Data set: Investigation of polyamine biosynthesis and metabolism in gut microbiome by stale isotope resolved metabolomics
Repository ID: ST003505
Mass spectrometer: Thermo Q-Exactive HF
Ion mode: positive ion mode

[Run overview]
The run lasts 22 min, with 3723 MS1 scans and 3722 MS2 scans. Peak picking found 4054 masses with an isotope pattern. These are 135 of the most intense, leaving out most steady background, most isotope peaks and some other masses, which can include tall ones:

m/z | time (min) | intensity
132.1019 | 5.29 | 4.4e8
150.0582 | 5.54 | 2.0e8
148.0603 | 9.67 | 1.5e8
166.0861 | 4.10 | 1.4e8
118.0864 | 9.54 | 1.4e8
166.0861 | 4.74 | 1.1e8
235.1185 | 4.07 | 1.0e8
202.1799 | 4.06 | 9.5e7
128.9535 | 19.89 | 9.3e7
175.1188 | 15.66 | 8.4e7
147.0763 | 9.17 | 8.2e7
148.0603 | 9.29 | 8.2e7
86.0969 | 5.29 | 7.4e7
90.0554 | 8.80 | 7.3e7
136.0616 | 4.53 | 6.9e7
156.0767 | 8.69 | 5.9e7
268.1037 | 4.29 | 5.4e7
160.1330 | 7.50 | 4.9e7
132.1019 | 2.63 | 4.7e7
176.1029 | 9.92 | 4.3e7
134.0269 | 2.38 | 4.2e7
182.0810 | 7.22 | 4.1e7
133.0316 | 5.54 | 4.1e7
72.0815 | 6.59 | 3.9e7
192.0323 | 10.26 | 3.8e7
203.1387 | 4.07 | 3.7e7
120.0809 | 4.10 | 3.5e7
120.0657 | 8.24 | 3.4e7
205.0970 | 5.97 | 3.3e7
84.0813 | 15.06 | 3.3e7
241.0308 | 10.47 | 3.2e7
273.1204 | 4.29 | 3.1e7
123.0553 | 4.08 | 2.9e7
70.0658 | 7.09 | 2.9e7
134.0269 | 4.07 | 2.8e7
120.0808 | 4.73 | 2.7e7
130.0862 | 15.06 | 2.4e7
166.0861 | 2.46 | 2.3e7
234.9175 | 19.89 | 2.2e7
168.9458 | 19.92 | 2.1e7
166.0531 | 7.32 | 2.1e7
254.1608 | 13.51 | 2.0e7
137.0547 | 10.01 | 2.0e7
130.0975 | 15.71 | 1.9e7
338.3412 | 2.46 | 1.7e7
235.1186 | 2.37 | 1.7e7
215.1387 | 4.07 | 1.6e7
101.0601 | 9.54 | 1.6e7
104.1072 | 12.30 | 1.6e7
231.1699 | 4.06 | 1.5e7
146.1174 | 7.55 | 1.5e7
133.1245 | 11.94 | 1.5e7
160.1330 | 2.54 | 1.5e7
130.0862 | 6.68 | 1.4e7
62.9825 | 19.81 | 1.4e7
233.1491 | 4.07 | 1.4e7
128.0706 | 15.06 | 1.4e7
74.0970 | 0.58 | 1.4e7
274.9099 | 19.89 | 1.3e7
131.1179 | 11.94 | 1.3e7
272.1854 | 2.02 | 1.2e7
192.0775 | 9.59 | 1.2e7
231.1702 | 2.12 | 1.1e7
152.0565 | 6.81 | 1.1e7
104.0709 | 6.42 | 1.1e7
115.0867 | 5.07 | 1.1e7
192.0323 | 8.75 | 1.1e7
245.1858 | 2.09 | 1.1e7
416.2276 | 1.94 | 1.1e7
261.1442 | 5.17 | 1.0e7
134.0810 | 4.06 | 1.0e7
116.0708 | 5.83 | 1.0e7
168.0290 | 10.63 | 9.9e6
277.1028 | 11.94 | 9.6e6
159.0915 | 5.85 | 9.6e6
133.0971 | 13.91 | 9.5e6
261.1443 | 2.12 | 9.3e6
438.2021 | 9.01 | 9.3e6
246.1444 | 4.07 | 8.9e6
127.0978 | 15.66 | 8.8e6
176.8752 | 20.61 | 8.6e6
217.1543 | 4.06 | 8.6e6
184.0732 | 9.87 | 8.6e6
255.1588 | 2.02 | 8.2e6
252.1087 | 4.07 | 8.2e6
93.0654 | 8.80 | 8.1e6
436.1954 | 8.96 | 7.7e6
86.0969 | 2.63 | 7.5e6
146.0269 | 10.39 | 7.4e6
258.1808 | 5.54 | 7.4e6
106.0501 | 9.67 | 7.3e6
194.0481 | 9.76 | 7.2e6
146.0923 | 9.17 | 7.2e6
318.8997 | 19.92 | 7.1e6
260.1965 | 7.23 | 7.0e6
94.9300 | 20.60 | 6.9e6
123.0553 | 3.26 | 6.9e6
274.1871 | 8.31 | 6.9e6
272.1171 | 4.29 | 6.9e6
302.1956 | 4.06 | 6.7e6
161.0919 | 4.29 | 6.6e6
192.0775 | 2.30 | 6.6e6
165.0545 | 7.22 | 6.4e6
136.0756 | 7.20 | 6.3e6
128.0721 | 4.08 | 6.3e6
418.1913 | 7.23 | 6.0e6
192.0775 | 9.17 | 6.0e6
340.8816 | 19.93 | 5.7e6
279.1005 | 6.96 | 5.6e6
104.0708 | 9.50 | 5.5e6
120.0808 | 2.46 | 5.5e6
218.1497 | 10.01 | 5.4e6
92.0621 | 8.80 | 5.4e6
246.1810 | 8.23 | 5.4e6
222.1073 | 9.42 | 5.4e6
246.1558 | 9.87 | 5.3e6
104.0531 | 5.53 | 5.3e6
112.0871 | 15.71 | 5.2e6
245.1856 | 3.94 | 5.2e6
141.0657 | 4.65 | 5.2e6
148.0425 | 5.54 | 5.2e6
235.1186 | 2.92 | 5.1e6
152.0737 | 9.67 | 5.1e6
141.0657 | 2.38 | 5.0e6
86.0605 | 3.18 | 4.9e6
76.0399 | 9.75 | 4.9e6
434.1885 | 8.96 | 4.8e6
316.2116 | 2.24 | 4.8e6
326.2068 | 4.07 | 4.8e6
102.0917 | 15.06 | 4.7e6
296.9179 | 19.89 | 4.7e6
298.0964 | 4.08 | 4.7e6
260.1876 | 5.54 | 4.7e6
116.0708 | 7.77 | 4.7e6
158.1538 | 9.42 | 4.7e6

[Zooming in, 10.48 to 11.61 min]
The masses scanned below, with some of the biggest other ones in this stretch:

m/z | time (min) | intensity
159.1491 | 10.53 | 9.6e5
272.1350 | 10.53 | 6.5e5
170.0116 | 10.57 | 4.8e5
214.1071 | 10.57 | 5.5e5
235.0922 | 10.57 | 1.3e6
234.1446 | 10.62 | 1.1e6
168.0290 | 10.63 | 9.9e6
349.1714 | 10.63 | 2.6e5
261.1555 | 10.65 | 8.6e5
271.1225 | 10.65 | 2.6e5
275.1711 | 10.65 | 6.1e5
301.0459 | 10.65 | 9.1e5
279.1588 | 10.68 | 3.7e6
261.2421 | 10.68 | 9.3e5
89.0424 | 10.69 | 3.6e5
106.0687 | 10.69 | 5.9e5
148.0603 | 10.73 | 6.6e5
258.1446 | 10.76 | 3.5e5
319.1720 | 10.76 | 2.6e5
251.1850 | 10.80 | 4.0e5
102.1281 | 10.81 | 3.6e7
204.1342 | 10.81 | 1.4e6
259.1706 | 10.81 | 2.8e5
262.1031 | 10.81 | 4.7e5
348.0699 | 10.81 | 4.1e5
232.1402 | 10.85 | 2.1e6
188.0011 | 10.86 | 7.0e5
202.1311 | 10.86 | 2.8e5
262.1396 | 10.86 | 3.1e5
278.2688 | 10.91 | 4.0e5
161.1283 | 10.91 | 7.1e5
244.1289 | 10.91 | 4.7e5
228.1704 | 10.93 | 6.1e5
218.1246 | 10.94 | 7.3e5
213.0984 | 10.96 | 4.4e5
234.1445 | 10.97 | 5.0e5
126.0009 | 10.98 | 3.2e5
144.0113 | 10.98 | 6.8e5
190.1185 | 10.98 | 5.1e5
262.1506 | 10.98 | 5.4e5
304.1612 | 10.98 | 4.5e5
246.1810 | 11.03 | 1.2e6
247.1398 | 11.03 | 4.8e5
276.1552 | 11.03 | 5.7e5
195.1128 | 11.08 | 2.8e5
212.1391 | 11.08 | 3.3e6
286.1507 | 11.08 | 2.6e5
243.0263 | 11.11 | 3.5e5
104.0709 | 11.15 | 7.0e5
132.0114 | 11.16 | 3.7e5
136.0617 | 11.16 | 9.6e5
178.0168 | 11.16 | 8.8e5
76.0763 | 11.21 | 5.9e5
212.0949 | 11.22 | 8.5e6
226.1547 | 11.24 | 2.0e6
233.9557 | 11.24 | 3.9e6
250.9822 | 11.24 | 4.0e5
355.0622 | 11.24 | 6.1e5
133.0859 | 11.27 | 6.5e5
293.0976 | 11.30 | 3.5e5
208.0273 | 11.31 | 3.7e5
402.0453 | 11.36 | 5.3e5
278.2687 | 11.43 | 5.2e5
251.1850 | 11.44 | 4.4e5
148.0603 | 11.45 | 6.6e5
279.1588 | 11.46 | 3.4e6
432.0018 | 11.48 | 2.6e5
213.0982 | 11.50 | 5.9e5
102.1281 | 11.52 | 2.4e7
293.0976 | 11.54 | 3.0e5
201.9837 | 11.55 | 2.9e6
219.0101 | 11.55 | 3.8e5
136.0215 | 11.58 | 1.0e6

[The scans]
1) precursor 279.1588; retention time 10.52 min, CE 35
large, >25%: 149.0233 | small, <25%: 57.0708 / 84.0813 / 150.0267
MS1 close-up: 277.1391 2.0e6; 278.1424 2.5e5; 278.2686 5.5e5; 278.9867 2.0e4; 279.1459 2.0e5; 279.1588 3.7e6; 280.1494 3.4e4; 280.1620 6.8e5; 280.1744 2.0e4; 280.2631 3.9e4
[M+H]+ of C16H22O4; a weak lead is Dibutyl phthalate, CCCCOC(=O)c1ccccc1C(=O)OCCCC or something close to it.
Peak assignments:
  149.0233 C8H5O3+
  57.0708 C4H9+

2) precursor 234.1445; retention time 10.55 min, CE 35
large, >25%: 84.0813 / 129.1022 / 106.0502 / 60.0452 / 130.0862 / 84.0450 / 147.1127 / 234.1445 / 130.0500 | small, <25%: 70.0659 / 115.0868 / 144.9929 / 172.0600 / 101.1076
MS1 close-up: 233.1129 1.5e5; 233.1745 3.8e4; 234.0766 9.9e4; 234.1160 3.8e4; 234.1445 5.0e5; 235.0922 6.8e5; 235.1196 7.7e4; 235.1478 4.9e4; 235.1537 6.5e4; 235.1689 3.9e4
Likely Seryl-lysine, NCCCCC(NC(=O)C(N)CO)C(=O)O or a close isomer (C9H19N3O4, [M+H]+). Class: Carboxylic acids and derivatives.
Peak assignments:
  234.1445 C9H20N3O4+ (precursor)
  147.1127 C6H15N2O2+
  130.0862 C6H12NO2+
  130.0500 C5H8NO3+
  129.1022 C6H13N2O+
  115.0868 C5H11N2O+
  106.0502 C3H8NO3+
  101.1076 C5H13N2+
  84.0813 C5H10N+
  84.0450 C4H6NO+
  70.0659 C4H8N+
  60.0452 C2H6NO+

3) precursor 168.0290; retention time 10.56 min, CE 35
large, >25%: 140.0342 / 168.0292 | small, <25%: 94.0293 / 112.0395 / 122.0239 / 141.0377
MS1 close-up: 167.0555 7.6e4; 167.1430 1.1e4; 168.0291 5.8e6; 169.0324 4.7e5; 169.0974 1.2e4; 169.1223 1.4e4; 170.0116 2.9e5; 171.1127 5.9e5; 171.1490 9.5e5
Tentatively 2,6-Pyridinedicarboxylic acid, O=C(O)c1cccc(C(=O)O)n1 (C7H5NO4, [M+H]+). Class: Pyridines and derivatives.
Chance of each structure for C7H5NO4 [M+H]+:
  2,6-Pyridinedicarboxylic acid, O=C(O)c1cccc(C(=O)O)n1, p=52%
  6-formyl-5-hydroxypyridine-2-carboxylic acid, O=Cc1nc(C(=O)O)ccc1O, p=5%
  6-formyl-4-oxo-1H-pyridine-2-carboxylic acid, O=Cc1cc(=O)cc(C(=O)O)[nH]1, p=3%
  none of these, p=40%
Peak assignments:
  168.0292 C7H6NO4+ (precursor)
  140.0342 C6H6NO3+
  112.0395 C5H6NO2+
  94.0293 C5H4NO+

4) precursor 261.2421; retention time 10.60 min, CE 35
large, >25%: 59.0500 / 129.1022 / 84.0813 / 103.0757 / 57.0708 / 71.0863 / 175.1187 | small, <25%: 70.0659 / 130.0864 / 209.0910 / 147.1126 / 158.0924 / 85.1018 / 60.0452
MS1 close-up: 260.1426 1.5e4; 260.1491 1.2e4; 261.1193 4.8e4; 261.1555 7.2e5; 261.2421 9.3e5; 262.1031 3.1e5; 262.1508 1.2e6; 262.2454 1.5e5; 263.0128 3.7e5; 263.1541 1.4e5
Small ions: 103.0757 C5H11O2+, 85.1018 C6H13+.

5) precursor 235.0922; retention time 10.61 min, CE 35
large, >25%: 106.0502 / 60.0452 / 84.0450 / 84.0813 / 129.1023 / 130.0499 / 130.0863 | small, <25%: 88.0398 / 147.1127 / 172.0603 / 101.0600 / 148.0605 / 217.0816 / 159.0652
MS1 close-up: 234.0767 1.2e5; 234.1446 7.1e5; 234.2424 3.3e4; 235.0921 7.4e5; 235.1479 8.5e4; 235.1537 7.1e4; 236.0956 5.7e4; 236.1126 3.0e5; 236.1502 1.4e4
Likely NC(CCC(=O)NC(CO)C(=O)O)C(=O)O (C8H14N2O6, [M+H]+).
Chance of each structure for C8H14N2O6 [M+H]+:
  NC(CCC(=O)NC(CO)C(=O)O)C(=O)O, p=73%
  none of these, p=27%
Peak assignments:
  217.0816 C8H13N2O5+
  172.0603 C7H10NO4+
  159.0652 C7H11O4+
  148.0605 C5H10NO4+
  147.1127 C6H15N2O2+
  130.0863 C6H12NO2+
  130.0499 C5H8NO3+
  129.1023 C6H13N2O+
  106.0502 C3H8NO3+
  101.0600 C5H9O2+
  88.0398 C3H6NO2+
  84.0813 C5H10N+
  84.0450 C4H6NO+
  60.0452 C2H6NO+

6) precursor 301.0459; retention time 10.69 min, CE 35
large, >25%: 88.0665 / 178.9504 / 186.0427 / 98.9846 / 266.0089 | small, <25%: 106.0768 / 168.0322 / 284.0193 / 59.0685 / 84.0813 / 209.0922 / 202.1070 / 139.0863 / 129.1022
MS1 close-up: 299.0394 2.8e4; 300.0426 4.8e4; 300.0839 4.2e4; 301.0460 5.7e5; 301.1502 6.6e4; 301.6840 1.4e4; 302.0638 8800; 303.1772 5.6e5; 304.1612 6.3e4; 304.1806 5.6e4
Neutral losses: H2O + NH3 to 266.0089. Small ions: 84.0813 C5H10N+.

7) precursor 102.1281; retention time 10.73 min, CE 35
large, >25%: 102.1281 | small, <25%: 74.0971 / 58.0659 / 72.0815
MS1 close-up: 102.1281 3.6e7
Likely Triethylamine, CCN(CC)CC (C6H15N, [M+H]+).
Chance of each structure for C6H15N [M+H]+:
  Triethylamine, CCN(CC)CC, p=77%
  none of these, p=23%
Peak assignments:
  102.1281 C6H16N+ (precursor)
  74.0971 C4H12N+
  72.0815 C4H10N+
  58.0659 C3H8N+

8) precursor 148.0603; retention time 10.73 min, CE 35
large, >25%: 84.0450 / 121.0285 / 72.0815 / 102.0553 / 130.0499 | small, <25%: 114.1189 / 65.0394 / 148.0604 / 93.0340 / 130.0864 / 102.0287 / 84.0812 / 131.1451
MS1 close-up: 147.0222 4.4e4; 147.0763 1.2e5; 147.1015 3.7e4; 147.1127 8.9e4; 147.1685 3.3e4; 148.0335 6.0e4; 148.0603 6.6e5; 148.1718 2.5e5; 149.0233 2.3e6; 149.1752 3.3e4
Likely glutamic acid, NC(CCC(=O)O)C(=O)O or a close isomer (C5H9NO4, [M+H]+).
Chance of each structure for C5H9NO4 [M+H]+:
  glutamic acid, NC(CCC(=O)O)C(=O)O, p=43%
  none of these, p=57%
Peak assignments:
  148.0604 C5H10NO4+ (precursor)
  130.0499 C5H8NO3+
  102.0553 C4H8NO2+
  84.0450 C4H6NO+

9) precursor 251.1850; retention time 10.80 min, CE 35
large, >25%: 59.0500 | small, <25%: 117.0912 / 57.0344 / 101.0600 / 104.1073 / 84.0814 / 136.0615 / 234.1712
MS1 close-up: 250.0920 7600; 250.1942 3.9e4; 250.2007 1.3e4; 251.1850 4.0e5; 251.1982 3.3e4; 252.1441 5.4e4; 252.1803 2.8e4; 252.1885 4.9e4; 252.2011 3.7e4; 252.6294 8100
[M+H]+ of C12H26O5; a weak lead is Tetrapropylene glycol, CC(O)COC(C)COC(C)COC(C)CO or something close to it.
Chance of each structure for C12H26O5 [M+H]+:
  Tetrapropylene glycol, CC(O)COC(C)COC(C)COC(C)CO, p=32%
  CC(O)COCC(C)OC(C)COCC(C)O, p=7%
  1-[2-[2-(2-hydroxypropoxy)propoxy]propoxy]propan-2-ol, CC(O)COCC(C)OCC(C)OCC(C)O, p=6%
  3-[3-[3-(3-hydroxypropoxy)propoxy]propoxy]propan-1-ol, OCCCOCCCOCCCOCCCO, p=4%
  none of these, p=51%
Peak assignments:
  117.0912 C6H13O2+
  101.0600 C5H9O2+
  59.0500 C3H7O+
  57.0344 C3H5O+

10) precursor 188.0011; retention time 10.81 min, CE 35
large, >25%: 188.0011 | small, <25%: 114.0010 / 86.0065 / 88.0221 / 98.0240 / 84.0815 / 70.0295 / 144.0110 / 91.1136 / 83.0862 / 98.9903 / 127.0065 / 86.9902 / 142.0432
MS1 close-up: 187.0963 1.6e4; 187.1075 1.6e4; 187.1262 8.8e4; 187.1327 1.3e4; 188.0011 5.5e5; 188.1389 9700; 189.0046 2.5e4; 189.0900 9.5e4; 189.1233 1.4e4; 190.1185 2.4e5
Best ion formula, uncertain: C6H6NO4S+.
Peak assignments:
  188.0011 C6H6NO4S+ (precursor)
  144.0110 C5H6NO2S+
  114.0010 C4H4NOS+
  98.9903 C4H3OS+
  98.0240 C4H4NO2+
  88.0221 C3H6NS+
  86.9902 C3H3OS+
  86.0065 C3H4NS+
  70.0295 C3H4NO+

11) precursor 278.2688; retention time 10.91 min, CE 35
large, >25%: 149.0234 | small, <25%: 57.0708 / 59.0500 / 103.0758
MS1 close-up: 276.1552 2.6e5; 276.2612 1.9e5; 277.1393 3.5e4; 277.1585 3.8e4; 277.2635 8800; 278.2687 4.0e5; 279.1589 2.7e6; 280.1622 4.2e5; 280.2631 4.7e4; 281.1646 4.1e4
The ion is C15H36NO3+. This ion alone may not settle the call.

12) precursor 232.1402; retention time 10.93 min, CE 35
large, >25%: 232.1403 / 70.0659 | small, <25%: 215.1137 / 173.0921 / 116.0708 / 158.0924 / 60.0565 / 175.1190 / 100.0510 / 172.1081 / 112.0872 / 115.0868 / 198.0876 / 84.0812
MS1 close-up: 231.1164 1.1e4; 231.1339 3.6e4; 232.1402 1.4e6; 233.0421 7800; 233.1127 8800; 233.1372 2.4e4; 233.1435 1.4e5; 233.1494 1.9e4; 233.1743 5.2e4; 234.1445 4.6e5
[M+H]+ of C8H17N5O3; a weak lead is Gly-Arg, N=C(N)NCCCC(NC(=O)CN)C(=O)O or something close to it. Class: Carboxylic acids and derivatives.
Peak assignments:
  232.1403 C8H18N5O3+ (precursor)
  215.1137 C8H15N4O3+
  175.1190 C6H15N4O2+
  173.0921 C7H13N2O3+
  172.1081 C7H14N3O2+
  158.0924 C6H12N3O2+
  116.0708 C5H10NO2+
  115.0868 C5H11N2O+
  112.0872 C5H10N3+
  100.0510 C3H6N3O+
  84.0812 C5H10N+
  70.0659 C4H8N+

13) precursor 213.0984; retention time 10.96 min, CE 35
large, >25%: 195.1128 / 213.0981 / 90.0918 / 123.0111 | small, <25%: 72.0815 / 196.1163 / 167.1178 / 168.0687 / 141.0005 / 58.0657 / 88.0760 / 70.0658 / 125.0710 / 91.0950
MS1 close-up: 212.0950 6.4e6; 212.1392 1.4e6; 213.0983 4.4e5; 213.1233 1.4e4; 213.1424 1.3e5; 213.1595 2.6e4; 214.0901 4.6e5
The ion is C7H18NO4S+. The selected precursor is its M+1 isotope peak.

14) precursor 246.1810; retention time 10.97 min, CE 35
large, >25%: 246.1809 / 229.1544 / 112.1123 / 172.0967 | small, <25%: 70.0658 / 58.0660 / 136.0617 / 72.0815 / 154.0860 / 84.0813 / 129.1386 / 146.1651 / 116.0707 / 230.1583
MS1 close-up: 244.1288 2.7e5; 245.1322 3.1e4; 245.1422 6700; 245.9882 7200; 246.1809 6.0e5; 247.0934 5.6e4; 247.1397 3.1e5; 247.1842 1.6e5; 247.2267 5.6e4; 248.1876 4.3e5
The ion is C11H24N3O3+.
Peak assignments:
  246.1809 C11H24N3O3+ (precursor)
  172.0967 C8H14NO3+
  154.0860 C8H12NO2+
  146.1651 C7H20N3+
  129.1386 C7H17N2+
  116.0707 C5H10NO2+
  112.1123 C7H14N+
  84.0813 C5H10N+
  72.0815 C4H10N+
  70.0658 C4H8N+
  58.0660 C3H8N+

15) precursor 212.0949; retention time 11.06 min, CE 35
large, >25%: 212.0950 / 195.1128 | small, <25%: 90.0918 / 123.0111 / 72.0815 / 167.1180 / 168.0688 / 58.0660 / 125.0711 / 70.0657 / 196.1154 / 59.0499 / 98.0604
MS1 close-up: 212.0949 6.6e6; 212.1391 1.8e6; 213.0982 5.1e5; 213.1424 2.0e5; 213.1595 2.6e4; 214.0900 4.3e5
C7H18NO4S+; most likely C7H17NO4S as [M+H]+. No structure assigned. Class: Organic sulfonic acids and derivatives.
Chance of each structure for C7H17NO4S [M+H]+:
  C[N+](C)(CCO)CCCS(=O)(=O)[O-], p=44%
  none of these, p=56%
Peak assignments:
  212.0950 C7H18NO4S+ (precursor)
  168.0688 C5H14NO3S+
  123.0111 C3H7O3S+
  98.0604 C5H8NO+
  90.0918 C4H12NO+
  72.0815 C4H10N+
  70.0657 C4H8N+
  59.0499 C3H7O+
  58.0660 C3H8N+

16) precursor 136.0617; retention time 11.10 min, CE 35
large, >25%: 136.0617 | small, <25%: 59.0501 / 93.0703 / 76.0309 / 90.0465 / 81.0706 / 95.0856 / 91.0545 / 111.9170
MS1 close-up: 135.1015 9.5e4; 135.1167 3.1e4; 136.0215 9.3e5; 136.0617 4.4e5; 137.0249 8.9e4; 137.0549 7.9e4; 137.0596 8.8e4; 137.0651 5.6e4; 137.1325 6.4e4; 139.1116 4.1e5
Best ion formula, uncertain: C5H6N5+. This spectrum alone may not be enough to confirm it. The spectrum may be mixed.

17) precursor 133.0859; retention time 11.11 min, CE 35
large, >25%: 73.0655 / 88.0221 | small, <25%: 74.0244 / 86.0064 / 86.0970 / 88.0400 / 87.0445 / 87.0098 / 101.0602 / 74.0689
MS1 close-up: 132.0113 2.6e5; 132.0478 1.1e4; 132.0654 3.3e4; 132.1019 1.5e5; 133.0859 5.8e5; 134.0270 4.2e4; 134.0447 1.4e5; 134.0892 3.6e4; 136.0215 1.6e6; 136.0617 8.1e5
Neutral losses: C2H4O2 to 73.0655. Small ions: 88.0400 C3H6NO2+, 87.0445 C4H7O2+.

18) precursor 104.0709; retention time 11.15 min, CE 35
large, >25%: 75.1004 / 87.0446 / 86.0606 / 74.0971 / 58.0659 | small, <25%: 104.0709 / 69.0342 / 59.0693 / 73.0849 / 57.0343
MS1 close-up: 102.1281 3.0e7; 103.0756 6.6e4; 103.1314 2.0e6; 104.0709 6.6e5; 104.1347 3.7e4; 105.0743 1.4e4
C4H10NO2+; most likely C4H9NO2 as [M+H]+. No structure assigned.
Chance of each structure for C4H9NO2 [M+H]+:
  3-aminoisobutanoic acid, CC(CN)C(=O)O, p=32%
  gamma-Aminobutyric acid, NCCCC(=O)O, p=8%
  none of these, p=60%
Peak assignments:
  104.0709 C4H10NO2+ (precursor)
  87.0446 C4H7O2+
  86.0606 C4H8NO+
  69.0342 C4H5O+
  58.0659 C3H8N+
  57.0343 C3H5O+

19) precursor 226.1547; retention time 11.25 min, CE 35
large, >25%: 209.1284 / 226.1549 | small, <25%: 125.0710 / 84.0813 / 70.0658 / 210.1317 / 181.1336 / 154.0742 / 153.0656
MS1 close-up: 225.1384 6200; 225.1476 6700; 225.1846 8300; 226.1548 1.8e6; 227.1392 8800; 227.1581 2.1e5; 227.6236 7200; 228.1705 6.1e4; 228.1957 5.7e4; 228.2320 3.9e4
C11H20N3O2+; most likely C11H19N3O2 as [M+H]+. No structure assigned. Class: Carboxylic acids and derivatives.
Peak assignments:
  226.1549 C11H20N3O2+ (precursor)
  209.1284 C11H17N2O2+
  181.1336 C10H17N2O+
  125.0710 C6H9N2O+
  84.0813 C5H10N+
  70.0658 C4H8N+

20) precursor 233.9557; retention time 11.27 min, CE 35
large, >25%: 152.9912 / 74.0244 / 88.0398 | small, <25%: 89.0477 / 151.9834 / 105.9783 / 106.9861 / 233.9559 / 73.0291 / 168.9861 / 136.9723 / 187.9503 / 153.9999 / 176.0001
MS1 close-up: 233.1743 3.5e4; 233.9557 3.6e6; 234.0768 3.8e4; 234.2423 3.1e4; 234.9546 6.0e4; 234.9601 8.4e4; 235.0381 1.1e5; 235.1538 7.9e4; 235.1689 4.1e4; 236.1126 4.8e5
C3H8NO5S3+; most likely C3H7NO5S3 as [M+H]+. No structure assigned. Class: Carboxylic acids and derivatives.
Peak assignments:
  233.9559 C3H8NO5S3+ (precursor)
  187.9503 C2H6NO3S3+
  153.9999 C3H8NO2S2+
  151.9834 C3H6NO2S2+
  136.9723 C3H5O2S2+
  88.0398 C3H6NO2+
  74.0244 C2H4NO2+
  73.0291 C3H5O2+

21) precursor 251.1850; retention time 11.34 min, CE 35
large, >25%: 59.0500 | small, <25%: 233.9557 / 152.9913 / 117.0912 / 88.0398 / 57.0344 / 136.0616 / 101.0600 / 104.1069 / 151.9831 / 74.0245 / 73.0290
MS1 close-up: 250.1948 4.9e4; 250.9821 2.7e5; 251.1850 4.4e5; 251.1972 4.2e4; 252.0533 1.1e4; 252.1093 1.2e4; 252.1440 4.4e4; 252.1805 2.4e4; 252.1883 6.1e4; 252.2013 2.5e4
Tentatively Tetrapropylene glycol, CC(O)COC(C)COC(C)COC(C)CO (C12H26O5, [M+H]+). Class: Organooxygen compounds. This scan alone may not settle the call.
Chance of each structure for C12H26O5 [M+H]+:
  Tetrapropylene glycol, CC(O)COC(C)COC(C)COC(C)CO, p=62%
  CC(O)COC(C)COCC(C)OCC(C)O, p=3%
  none of these, p=35%
Peak assignments:
  117.0912 C6H13O2+
  101.0600 C5H9O2+
  59.0500 C3H7O+
  57.0344 C3H5O+

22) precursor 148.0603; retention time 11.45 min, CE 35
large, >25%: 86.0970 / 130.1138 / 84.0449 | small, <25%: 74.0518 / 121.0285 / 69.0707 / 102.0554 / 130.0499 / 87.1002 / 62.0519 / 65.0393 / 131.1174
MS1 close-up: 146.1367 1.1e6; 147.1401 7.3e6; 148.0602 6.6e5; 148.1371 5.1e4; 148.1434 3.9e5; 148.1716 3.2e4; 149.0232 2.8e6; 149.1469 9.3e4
The ion is C5H10NO4+. Much of the strong signal is not assigned to this ion.

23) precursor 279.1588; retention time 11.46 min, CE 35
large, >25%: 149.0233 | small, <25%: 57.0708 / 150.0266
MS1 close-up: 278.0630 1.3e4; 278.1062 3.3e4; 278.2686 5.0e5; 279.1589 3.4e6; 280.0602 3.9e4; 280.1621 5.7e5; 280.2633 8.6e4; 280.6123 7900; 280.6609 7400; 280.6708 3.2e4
[M+H]+ of C16H22O4; a weak lead is Dibutyl phthalate, CCCCOC(=O)c1ccccc1C(=O)OCCCC or something close to it.
Peak assignments:
  149.0233 C8H5O3+
  57.0708 C4H9+

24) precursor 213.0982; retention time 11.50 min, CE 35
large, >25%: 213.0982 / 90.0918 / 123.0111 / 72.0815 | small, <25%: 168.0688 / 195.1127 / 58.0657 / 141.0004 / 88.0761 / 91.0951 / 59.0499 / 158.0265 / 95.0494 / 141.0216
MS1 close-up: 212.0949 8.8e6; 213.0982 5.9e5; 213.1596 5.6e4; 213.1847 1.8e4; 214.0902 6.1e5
The ion is C7H18NO4S+. The selected precursor is its M+1 isotope peak.

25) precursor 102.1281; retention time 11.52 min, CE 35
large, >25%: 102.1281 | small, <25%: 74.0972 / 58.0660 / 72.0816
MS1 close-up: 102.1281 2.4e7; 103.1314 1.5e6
Likely Triethylamine, CCN(CC)CC (C6H15N, [M+H]+). Class: Organonitrogen compounds.
Chance of each structure for C6H15N [M+H]+:
  Triethylamine, CCN(CC)CC, p=77%
  none of these, p=23%
Peak assignments:
  102.1281 C6H16N+ (precursor)
  74.0972 C4H12N+
  72.0816 C4H10N+
  58.0660 C3H8N+

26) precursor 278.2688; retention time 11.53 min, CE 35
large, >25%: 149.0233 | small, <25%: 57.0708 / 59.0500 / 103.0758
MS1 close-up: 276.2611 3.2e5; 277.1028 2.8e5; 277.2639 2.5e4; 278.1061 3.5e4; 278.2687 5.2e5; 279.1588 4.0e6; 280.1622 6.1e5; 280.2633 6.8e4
The ion is C15H36NO3+. This ion alone may not settle the call.

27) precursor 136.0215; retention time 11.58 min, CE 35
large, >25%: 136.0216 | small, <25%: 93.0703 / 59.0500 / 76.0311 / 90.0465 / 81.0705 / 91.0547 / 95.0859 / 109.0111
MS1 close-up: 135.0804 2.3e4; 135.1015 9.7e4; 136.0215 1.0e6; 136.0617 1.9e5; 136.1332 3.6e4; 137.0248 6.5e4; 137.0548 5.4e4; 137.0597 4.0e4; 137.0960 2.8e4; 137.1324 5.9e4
Best ion formula, uncertain: C7H6NS+. This spectrum alone may not be enough to confirm it.

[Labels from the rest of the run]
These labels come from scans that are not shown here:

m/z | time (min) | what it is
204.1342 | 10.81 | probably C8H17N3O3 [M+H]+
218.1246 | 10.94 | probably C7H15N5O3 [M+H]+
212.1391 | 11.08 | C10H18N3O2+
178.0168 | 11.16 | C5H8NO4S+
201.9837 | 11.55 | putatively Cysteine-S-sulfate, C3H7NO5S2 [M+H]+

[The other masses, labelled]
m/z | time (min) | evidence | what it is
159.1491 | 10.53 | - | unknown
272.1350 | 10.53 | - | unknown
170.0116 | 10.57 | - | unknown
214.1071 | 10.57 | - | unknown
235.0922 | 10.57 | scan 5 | likely NC(CCC(=O)NC(CO)C(=O)O)C(=O)O, C8H14N2O6 [M+H]+
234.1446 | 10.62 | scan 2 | likely Seryl-lysine or an isomer, C9H19N3O4 [M+H]+
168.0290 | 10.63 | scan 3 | tentatively 2,6-Pyridinedicarboxylic acid, C7H5NO4 [M+H]+
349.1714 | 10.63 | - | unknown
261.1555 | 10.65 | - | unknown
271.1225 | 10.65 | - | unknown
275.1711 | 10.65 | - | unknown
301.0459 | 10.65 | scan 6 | unknown
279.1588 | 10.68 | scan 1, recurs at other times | tentatively Dibutyl phthalate or an isomer, C16H22O4 [M+H]+, usually a lab contaminant (perhaps background, or a peak's tail)
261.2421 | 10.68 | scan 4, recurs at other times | unknown (perhaps background, or a peak's tail)
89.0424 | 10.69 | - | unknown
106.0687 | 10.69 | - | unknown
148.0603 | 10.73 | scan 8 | likely glutamic acid or an isomer, C5H9NO4 [M+H]+
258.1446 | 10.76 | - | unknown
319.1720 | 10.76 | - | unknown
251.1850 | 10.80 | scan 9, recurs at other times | tentatively Tetrapropylene glycol or an isomer, C12H26O5 [M+H]+, usually a lab contaminant (perhaps background, or a peak's tail)
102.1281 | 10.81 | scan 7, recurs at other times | likely Triethylamine, C6H15N [M+H]+, usually a lab contaminant (perhaps background, or a peak's tail)
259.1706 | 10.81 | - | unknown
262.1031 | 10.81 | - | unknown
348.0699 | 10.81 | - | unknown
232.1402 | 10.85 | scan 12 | tentatively Gly-Arg or an isomer, C8H17N5O3 [M+H]+
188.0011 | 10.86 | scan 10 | tentatively C6H6NO4S+
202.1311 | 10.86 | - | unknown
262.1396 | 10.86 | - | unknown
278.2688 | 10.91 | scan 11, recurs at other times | probably C15H36NO3+ (perhaps background, or a peak's tail)
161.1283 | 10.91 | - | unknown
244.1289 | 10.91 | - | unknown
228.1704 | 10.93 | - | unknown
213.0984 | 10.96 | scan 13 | perhaps an isotope peak of C7H18NO4S+
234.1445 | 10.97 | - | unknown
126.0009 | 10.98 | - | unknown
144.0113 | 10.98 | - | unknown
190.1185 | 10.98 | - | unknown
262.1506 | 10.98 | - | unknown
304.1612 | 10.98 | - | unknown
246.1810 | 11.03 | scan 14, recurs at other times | C11H24N3O3+ (perhaps background, or a peak's tail)
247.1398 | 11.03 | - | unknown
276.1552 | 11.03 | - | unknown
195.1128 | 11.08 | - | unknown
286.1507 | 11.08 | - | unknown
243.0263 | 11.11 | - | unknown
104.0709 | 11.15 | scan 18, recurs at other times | probably C4H9NO2 [M+H]+ (perhaps background, or a peak's tail)
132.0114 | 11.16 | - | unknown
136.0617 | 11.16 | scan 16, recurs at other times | tentatively C5H6N5+ (the spectrum may be mixed) (perhaps background, or a peak's tail)
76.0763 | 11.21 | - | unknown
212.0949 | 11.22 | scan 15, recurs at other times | probably C7H17NO4S [M+H]+ (perhaps background, or a peak's tail)
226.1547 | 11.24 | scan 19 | probably C11H19N3O2 [M+H]+
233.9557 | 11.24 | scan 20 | probably C3H7NO5S3 [M+H]+
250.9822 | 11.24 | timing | probably [M+NH4]+ of the molecule that gives 233.9557 (C3H7NO5S3)
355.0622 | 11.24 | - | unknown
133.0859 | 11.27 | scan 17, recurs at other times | unknown (perhaps background, or a peak's tail)
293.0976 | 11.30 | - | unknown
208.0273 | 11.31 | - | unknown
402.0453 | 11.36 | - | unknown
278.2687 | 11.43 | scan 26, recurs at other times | probably C15H36NO3+ (perhaps background, or a peak's tail)
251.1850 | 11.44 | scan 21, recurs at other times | tentatively Tetrapropylene glycol, C12H26O5 [M+H]+, usually a lab contaminant (perhaps background, or a peak's tail)
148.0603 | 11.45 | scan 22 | probably C5H10NO4+ (the spectrum may be mixed)
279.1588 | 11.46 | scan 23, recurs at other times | tentatively Dibutyl phthalate or an isomer, C16H22O4 [M+H]+, usually a lab contaminant (perhaps background, or a peak's tail)
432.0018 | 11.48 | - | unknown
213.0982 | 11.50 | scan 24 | perhaps an isotope peak of C7H18NO4S+
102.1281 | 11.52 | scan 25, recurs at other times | likely Triethylamine, C6H15N [M+H]+, usually a lab contaminant (perhaps background, or a peak's tail)
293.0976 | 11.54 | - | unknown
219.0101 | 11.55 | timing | probably [M+NH4]+ of the molecule that gives 201.9837 (putatively Cysteine-S-sulfate)
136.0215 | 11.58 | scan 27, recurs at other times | tentatively C7H6NS+ (perhaps background, or a peak's tail)

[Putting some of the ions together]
- At 11.24 min, 2 masses probably come from one molecule, C3H7NO5S3: 233.9557 [M+H]+ and 250.9822 [M+NH4]+.
- At 11.55 min, 2 masses probably come from one molecule, putatively Cysteine-S-sulfate (C3H7NO5S2): 201.9837 [M+H]+ and 219.0101 [M+NH4]+.